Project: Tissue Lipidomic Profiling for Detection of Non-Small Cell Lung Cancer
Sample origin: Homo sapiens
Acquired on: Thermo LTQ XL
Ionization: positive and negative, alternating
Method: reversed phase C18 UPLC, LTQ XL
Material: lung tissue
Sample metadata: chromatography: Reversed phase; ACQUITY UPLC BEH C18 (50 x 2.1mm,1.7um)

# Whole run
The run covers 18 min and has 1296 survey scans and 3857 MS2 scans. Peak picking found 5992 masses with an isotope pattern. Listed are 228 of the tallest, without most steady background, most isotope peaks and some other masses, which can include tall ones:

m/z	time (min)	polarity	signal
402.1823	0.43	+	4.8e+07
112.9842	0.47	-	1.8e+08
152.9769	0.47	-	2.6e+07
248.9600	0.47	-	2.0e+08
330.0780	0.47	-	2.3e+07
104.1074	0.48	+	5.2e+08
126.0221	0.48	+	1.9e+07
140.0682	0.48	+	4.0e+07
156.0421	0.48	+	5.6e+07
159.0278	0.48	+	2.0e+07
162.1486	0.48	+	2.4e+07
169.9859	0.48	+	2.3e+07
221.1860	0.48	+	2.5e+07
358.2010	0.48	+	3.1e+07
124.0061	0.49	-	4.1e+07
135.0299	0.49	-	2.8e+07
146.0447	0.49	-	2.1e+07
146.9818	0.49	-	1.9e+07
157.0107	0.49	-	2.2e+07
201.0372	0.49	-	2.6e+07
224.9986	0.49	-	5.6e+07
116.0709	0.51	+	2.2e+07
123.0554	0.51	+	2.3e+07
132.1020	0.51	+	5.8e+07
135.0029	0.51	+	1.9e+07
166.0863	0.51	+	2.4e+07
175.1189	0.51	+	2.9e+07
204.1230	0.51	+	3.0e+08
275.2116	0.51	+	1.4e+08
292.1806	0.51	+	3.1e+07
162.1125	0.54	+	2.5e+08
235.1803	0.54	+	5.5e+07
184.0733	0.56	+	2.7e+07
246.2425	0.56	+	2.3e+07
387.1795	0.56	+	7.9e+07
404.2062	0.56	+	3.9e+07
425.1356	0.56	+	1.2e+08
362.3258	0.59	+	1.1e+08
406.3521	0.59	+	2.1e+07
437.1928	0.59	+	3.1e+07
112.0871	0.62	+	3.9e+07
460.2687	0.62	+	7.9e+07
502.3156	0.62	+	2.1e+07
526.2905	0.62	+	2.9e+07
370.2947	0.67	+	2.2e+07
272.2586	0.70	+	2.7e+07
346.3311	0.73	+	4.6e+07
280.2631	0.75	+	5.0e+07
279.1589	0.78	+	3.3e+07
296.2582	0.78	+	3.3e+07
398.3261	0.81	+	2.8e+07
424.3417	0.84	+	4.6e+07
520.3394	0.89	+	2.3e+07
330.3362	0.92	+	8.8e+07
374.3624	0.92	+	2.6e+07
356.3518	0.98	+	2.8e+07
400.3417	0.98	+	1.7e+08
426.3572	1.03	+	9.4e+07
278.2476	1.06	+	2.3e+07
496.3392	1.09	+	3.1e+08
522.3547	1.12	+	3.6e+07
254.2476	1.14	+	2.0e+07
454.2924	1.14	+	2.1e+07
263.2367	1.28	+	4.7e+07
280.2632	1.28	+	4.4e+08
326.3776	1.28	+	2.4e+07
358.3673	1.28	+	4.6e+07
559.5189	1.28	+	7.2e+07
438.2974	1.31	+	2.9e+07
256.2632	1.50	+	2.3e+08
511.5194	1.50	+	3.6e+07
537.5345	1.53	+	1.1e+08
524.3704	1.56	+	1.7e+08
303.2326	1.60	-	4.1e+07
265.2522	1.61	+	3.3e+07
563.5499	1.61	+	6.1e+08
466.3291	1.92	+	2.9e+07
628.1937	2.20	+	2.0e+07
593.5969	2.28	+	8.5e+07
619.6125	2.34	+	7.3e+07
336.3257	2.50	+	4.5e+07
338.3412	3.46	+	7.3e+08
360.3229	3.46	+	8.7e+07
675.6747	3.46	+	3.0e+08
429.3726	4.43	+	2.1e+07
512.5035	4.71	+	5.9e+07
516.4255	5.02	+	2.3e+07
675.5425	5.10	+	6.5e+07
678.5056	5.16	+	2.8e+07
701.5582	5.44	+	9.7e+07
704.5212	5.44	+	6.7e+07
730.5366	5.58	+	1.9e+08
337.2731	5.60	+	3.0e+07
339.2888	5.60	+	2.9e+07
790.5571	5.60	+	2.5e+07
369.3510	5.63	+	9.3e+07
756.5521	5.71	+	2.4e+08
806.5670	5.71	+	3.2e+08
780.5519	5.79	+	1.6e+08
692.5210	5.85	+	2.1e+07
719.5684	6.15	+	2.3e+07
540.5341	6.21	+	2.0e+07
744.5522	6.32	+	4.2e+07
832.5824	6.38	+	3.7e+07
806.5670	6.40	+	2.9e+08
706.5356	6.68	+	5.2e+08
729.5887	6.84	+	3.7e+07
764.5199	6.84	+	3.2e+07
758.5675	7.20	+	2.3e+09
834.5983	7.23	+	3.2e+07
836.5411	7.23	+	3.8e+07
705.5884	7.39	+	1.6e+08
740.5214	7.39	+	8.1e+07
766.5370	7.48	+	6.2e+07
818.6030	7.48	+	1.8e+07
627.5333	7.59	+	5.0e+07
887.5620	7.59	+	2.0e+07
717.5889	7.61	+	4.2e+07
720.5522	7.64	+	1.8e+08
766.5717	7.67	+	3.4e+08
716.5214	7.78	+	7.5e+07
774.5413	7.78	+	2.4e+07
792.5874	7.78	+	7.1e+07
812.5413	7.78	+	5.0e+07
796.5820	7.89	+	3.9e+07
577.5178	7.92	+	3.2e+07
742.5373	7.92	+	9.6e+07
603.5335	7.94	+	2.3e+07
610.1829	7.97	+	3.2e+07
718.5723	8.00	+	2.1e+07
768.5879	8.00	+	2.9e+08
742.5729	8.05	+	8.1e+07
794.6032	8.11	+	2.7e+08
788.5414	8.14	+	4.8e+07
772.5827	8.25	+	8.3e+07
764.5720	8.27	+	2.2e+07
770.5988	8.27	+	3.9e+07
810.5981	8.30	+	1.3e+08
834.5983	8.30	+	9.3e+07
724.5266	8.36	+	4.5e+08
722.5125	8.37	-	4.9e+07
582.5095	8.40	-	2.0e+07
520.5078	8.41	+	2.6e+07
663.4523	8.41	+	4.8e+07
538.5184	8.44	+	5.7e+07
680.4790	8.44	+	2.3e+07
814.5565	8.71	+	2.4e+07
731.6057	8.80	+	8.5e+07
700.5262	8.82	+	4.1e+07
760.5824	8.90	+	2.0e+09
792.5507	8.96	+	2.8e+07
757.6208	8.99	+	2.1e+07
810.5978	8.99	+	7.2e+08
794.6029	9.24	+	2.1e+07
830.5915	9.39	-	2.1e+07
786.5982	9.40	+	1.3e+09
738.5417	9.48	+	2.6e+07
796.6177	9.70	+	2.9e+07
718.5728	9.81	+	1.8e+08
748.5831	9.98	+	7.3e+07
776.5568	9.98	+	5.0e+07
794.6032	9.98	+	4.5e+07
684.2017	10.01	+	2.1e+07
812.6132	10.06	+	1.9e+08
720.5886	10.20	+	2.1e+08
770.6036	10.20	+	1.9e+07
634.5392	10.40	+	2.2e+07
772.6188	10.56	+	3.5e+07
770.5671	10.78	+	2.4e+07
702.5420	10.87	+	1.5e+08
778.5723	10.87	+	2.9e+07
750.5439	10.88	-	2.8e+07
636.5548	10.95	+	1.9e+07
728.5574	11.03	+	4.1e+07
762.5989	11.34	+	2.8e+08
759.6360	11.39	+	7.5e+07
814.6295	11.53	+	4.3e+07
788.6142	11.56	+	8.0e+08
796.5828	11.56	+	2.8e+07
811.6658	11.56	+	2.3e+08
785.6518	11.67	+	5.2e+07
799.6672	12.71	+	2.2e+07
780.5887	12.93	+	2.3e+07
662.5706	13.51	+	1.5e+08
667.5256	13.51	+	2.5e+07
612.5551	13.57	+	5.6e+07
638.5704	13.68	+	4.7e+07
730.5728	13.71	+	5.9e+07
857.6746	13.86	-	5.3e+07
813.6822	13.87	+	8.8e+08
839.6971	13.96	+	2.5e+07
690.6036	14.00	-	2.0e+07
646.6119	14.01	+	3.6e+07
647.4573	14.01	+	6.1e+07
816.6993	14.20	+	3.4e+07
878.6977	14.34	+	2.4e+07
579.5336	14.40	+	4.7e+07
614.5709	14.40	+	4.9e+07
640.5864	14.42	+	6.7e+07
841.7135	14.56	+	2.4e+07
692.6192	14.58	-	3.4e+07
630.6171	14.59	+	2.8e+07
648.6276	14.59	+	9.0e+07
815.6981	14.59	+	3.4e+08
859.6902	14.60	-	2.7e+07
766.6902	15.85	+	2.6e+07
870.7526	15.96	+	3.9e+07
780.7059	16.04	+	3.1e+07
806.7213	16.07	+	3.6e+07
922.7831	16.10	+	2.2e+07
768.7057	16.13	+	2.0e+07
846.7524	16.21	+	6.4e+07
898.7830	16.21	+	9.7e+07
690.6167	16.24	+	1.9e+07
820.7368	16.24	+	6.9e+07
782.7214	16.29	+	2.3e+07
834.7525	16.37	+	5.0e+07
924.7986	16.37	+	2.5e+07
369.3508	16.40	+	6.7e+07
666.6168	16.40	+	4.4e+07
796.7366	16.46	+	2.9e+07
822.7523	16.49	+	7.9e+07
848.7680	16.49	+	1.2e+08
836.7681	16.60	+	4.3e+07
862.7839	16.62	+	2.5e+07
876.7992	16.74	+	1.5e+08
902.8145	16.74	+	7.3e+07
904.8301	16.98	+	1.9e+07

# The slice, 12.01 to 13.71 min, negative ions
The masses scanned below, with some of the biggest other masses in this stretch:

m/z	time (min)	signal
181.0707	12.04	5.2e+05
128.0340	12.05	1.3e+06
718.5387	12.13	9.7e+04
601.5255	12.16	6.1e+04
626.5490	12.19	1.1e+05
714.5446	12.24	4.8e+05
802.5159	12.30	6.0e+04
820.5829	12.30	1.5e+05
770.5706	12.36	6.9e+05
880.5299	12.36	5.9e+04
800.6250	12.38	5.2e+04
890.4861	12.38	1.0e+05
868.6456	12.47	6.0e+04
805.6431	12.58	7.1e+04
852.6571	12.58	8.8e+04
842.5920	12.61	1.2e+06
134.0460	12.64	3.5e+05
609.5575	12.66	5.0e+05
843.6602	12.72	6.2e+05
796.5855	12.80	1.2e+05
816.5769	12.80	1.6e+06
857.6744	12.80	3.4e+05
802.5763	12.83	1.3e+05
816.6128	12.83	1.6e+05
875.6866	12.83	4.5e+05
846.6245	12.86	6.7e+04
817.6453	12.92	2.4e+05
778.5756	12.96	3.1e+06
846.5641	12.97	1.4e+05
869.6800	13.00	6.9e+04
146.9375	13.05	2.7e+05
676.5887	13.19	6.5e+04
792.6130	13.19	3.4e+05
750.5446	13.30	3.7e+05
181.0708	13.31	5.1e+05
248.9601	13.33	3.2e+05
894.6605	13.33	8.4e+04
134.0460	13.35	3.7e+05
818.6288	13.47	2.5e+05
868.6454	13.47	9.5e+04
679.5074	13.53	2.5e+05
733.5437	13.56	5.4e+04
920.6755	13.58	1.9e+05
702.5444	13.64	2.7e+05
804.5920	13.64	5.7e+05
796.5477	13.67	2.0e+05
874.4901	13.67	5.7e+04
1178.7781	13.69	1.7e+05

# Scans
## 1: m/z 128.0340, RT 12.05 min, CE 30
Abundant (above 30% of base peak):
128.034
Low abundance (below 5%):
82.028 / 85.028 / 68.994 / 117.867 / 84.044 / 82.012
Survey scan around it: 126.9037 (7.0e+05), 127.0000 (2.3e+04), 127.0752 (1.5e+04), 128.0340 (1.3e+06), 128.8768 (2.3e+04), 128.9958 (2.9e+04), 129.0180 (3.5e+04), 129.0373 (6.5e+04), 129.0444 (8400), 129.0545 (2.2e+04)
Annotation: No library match. No formula scored well. Mass differences fit HNCO to 85.028, CO2 to 84.044, CH2O2 to 82.028.

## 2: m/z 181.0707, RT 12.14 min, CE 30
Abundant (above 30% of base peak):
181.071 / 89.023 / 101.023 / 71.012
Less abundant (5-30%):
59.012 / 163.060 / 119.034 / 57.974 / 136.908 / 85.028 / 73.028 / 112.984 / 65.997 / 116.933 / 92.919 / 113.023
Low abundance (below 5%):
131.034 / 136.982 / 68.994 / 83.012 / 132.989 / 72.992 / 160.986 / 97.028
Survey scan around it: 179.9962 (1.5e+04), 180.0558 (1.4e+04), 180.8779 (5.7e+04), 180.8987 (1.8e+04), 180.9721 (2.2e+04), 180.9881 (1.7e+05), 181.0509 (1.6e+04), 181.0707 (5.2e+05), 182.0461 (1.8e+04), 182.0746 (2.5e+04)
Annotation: Tentative composition C6H13O6-. This spectrum alone may not be enough to confirm it.

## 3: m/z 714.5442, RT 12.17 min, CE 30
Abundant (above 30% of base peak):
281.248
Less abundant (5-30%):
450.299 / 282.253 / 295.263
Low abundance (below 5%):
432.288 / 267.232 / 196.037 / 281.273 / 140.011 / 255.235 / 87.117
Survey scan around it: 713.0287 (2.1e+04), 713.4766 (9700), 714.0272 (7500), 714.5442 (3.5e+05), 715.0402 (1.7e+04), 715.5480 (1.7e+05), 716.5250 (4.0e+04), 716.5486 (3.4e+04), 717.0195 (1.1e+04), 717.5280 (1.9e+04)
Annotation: Likely formula C40H78NO7P ([M-H]-, ion C40H77NO7P-). Class: Glycerophospholipids.
Fragment ions:
m/z 281.248 C18H33O2-
m/z 295.263 C19H35O2-
m/z 432.288 C22H43NO5P-
m/z 450.299 C22H45NO6P-

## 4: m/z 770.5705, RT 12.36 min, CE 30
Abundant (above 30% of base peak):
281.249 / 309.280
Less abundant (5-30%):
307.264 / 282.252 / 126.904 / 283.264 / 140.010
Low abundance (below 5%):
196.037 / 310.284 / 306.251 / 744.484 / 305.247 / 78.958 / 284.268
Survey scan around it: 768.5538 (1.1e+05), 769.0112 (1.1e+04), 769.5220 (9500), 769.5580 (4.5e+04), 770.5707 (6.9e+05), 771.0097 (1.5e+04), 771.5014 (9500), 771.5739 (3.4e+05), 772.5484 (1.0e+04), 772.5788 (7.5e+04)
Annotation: phosphatidylethanolamine; PE 18:1_20:1; C43H82NO8P; [M-H]-. Chain lengths come from the fragments; sn-positions and double-bond positions are open.
Fragment ions:
m/z 196.037 C5H11NO5P-
m/z 281.249 C18H33O2-
m/z 283.264 C18H35O2-
m/z 307.264 C20H35O2-
m/z 309.280 C20H37O2-

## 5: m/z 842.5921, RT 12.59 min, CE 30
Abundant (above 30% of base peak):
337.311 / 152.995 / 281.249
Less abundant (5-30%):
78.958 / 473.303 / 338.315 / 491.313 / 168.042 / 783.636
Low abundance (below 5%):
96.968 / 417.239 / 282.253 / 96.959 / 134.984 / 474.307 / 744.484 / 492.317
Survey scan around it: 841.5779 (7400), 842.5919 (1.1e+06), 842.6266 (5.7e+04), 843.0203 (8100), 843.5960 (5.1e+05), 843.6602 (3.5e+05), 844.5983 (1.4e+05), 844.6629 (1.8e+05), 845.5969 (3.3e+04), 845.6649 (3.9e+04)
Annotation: Likely formula C46H86NO10P ([M-H]-, ion C46H85NO10P-).
Fragment ions:
m/z 152.995 C3H6O5P-
m/z 168.042 C4H11NO4P-
m/z 281.249 C18H33O2-
m/z 337.311 C22H41O2-
m/z 473.303 C25H46O6P-
m/z 491.313 C25H48O7P-

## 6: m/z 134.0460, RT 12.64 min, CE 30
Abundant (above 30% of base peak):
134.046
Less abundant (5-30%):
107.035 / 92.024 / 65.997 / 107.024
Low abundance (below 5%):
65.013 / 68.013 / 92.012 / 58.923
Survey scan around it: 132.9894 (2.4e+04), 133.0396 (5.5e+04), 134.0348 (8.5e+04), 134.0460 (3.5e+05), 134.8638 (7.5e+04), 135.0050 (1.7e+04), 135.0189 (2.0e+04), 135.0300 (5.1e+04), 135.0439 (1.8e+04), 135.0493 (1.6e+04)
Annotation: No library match. No formula scored well. Mass differences fit HCN to 107.035. Low-mass fragments fit 107.035 C3H7O4-.

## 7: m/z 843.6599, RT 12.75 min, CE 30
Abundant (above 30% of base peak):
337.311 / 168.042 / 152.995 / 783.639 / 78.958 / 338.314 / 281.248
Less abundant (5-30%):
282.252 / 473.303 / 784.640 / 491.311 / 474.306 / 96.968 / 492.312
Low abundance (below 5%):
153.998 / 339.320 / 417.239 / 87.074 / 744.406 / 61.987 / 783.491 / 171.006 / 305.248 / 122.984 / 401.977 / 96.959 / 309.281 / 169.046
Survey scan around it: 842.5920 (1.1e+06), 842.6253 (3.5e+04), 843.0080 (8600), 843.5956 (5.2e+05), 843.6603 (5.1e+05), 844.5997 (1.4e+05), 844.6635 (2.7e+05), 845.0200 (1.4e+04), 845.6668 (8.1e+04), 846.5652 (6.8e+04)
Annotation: Likely formula C45H89N2O6P ([M+CH3COO]-, ion C47H92N2O8P-). The spectrum may be mixed.
Fragment ions:
m/z 168.042 C4H11NO4P-
m/z 281.248 C18H33O2-
m/z 337.311 C22H41O2-
m/z 473.303 C25H46O6P-
m/z 783.639 C45H88N2O6P- loss of C2H4O2

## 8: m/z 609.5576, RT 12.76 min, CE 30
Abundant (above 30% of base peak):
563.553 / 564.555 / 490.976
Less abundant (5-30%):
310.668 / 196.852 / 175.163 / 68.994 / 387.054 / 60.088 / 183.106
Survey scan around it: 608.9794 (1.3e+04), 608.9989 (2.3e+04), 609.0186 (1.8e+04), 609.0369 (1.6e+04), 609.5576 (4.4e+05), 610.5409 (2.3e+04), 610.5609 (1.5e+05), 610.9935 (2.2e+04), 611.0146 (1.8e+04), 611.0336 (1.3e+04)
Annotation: Tentative composition C37H73N2O4-. Much of the strong signal is not assigned to this ion.

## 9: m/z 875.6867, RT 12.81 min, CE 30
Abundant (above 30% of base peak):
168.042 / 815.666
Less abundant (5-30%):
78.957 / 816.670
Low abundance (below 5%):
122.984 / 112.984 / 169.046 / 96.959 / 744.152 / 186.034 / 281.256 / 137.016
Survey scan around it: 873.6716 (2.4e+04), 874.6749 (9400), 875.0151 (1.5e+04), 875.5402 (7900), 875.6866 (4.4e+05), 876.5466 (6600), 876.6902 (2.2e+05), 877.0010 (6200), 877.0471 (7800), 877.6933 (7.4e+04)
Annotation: Probably SM 42:1;O3, C47H95N2O7P, as [M+HCOO]-.
Fragment ions:
m/z 168.042 C4H11NO4P-
m/z 815.666 C46H92N2O7P- loss of C2H4O2

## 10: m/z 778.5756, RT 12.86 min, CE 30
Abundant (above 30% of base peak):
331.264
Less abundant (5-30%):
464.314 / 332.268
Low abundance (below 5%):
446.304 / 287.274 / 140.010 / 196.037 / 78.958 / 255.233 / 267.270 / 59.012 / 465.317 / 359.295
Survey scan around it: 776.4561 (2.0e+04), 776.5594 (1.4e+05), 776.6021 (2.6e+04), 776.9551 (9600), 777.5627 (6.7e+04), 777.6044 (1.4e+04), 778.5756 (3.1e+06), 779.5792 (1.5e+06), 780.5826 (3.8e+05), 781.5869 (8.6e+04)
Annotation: A weak lead: PE O-40:5, C45H82NO7P, [M-H]-.
Fragment ions:
m/z 331.264 C22H35O2-
m/z 446.304 C23H45NO5P-
m/z 464.314 C23H47NO6P-

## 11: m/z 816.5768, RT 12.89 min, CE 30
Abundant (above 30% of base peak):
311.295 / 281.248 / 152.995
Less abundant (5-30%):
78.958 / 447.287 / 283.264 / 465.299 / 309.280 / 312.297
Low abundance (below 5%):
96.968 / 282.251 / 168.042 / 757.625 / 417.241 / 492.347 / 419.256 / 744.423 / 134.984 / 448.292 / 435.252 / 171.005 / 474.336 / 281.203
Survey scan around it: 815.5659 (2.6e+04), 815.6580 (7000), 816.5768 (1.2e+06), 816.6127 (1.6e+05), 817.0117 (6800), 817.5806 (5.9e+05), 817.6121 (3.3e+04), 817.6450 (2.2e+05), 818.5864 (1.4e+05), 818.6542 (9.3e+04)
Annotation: Composition C44H83NO10P-; not identified further.
Fragment ions:
m/z 281.248 C18H33O2-
m/z 283.264 C18H35O2-
m/z 309.280 C20H37O2-
m/z 311.295 C20H39O2-
m/z 447.287 C23H44O6P-
m/z 465.299 C23H46O7P-

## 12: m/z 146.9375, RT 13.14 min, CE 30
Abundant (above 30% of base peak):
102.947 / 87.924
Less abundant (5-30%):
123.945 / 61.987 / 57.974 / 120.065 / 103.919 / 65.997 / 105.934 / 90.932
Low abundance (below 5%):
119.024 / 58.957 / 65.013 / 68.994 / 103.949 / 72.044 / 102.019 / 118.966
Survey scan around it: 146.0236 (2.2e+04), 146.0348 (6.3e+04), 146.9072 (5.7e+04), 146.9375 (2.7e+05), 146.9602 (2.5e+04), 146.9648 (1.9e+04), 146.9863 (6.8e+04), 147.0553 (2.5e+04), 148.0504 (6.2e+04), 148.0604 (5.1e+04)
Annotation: Likely inorganic or metal-containing ion.

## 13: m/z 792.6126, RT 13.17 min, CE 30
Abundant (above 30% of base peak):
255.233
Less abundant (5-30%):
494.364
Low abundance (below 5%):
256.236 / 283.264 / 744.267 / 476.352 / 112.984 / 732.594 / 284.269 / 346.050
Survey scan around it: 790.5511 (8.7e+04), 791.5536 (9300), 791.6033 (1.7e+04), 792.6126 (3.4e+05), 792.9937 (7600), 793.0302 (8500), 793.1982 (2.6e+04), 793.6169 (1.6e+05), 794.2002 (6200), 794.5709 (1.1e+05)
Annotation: A weak lead: PC O-34:0, C42H86NO7P, [M+HCOO]-.
Fragment ions:
m/z 255.233 C16H31O2-

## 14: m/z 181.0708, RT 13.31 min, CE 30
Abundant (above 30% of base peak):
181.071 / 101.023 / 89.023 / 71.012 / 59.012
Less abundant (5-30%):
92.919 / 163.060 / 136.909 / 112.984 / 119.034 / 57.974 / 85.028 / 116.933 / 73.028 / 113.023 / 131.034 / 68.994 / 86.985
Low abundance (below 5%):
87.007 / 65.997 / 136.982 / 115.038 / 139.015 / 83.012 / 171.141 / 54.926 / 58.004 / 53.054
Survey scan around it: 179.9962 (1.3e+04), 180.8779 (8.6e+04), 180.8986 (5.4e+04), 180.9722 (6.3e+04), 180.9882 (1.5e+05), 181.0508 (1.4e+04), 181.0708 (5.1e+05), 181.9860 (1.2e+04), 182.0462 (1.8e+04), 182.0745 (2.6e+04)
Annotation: Tentative composition C6H13O6-. This spectrum alone may not be enough to confirm it.

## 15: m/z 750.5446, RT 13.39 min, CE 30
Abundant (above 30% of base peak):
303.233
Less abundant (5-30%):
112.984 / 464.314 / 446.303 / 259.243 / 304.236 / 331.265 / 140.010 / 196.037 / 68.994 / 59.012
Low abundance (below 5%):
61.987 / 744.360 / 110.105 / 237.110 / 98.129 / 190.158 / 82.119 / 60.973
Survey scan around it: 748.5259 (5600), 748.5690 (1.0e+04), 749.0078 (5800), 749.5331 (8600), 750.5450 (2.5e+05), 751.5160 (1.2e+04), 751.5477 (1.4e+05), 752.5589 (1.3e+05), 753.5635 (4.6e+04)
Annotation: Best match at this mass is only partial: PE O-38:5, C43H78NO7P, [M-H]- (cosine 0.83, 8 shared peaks). No formula scored well.

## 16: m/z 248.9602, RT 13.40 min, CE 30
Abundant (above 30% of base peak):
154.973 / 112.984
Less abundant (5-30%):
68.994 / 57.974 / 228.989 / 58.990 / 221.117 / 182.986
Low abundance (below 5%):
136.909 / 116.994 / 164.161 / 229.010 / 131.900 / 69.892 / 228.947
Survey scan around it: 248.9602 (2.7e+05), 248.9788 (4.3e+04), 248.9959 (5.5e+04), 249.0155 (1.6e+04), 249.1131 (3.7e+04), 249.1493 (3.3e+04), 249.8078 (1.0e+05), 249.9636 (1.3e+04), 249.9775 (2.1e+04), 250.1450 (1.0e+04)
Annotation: Likely inorganic or metal-containing ion.

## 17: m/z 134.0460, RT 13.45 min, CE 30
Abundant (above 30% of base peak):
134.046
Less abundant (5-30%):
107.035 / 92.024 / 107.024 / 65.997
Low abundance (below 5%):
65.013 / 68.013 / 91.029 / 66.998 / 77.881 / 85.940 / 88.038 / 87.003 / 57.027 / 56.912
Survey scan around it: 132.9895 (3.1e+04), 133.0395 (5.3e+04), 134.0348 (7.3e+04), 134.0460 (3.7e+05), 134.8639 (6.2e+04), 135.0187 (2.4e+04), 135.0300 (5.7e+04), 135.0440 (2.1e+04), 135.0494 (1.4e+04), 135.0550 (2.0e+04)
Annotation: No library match. No formula scored well. Mass differences fit HCN to 107.035. Low-mass fragments fit 107.035 C3H7O4-.

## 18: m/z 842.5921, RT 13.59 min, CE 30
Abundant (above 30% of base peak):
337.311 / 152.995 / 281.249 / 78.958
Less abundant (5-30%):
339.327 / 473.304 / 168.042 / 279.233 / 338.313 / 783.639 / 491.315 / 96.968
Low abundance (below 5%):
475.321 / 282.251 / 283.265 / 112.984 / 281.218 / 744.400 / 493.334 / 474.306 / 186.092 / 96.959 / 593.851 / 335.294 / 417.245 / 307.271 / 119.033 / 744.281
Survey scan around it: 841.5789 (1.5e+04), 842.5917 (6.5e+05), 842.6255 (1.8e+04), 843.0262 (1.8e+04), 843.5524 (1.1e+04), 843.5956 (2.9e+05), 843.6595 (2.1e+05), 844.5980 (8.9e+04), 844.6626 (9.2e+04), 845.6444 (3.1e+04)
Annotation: Composition C46H85NO10P-; not identified further. Class: Glycerophospholipids.
Fragment ions:
m/z 152.995 C3H6O5P-
m/z 168.042 C4H11NO4P-
m/z 279.233 C18H31O2-
m/z 281.249 C18H33O2-
m/z 337.311 C22H41O2-
m/z 339.327 C22H43O2-
m/z 473.304 C25H46O6P-
m/z 491.315 C25H48O7P-

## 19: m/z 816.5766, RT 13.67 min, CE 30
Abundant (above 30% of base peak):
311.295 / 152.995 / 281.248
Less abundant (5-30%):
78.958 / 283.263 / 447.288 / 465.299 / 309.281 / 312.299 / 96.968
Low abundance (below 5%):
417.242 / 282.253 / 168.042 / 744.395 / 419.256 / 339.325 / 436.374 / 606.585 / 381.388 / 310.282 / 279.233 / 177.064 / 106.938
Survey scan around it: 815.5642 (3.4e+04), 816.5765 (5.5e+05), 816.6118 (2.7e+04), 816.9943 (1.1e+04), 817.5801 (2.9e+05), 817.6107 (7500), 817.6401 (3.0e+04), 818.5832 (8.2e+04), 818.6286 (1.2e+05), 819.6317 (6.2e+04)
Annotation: Composition C44H83NO10P-; not identified further.
Fragment ions:
m/z 152.995 C3H6O5P-
m/z 281.248 C18H33O2-
m/z 283.263 C18H35O2-
m/z 309.281 C20H37O2-
m/z 311.295 C20H39O2-
m/z 465.299 C23H46O7P-

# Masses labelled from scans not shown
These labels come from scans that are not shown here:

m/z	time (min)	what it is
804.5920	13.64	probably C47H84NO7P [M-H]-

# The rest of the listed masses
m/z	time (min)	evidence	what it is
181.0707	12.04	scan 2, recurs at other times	tentatively C6H13O6- (perhaps background, or a peak's tail)
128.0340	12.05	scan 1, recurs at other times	unlabelled (perhaps background, or a peak's tail)
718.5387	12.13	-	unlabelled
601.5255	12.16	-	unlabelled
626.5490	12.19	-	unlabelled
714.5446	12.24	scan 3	probably C40H78NO7P [M-H]-
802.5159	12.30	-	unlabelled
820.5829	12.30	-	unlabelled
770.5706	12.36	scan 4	PE 18:1_20:1, C43H82NO8P [M-H]-
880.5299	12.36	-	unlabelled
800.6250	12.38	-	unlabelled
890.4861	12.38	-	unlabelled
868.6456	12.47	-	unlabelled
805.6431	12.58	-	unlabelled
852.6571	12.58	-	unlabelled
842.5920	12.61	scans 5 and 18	probably C46H86NO10P [M-H]-
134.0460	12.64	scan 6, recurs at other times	unlabelled (perhaps background, or a peak's tail)
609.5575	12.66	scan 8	tentatively C37H73N2O4- (the spectrum may be mixed)
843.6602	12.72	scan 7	probably C45H89N2O6P [M+CH3COO]- (the spectrum may be mixed)
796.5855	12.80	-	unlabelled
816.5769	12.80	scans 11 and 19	C44H83NO10P-
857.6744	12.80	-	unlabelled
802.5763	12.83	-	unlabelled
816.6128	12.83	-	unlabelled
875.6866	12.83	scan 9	likely SM 42:1;O3, C47H95N2O7P [M+HCOO]-
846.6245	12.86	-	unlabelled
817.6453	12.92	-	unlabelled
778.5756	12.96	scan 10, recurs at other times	tentatively PE O-40:5, C45H82NO7P [M-H]- (perhaps background, or a peak's tail)
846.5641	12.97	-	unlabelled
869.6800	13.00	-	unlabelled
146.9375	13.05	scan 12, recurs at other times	probably an inorganic or metal-containing ion (perhaps background, or a peak's tail)
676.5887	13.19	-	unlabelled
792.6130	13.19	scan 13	tentatively PC O-34:0, C42H86NO7P [M+HCOO]-
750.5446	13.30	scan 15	unlabelled
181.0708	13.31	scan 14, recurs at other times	tentatively C6H13O6- (perhaps background, or a peak's tail)
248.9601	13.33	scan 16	probably an inorganic or metal-containing ion
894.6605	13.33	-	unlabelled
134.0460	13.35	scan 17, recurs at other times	unlabelled (perhaps background, or a peak's tail)
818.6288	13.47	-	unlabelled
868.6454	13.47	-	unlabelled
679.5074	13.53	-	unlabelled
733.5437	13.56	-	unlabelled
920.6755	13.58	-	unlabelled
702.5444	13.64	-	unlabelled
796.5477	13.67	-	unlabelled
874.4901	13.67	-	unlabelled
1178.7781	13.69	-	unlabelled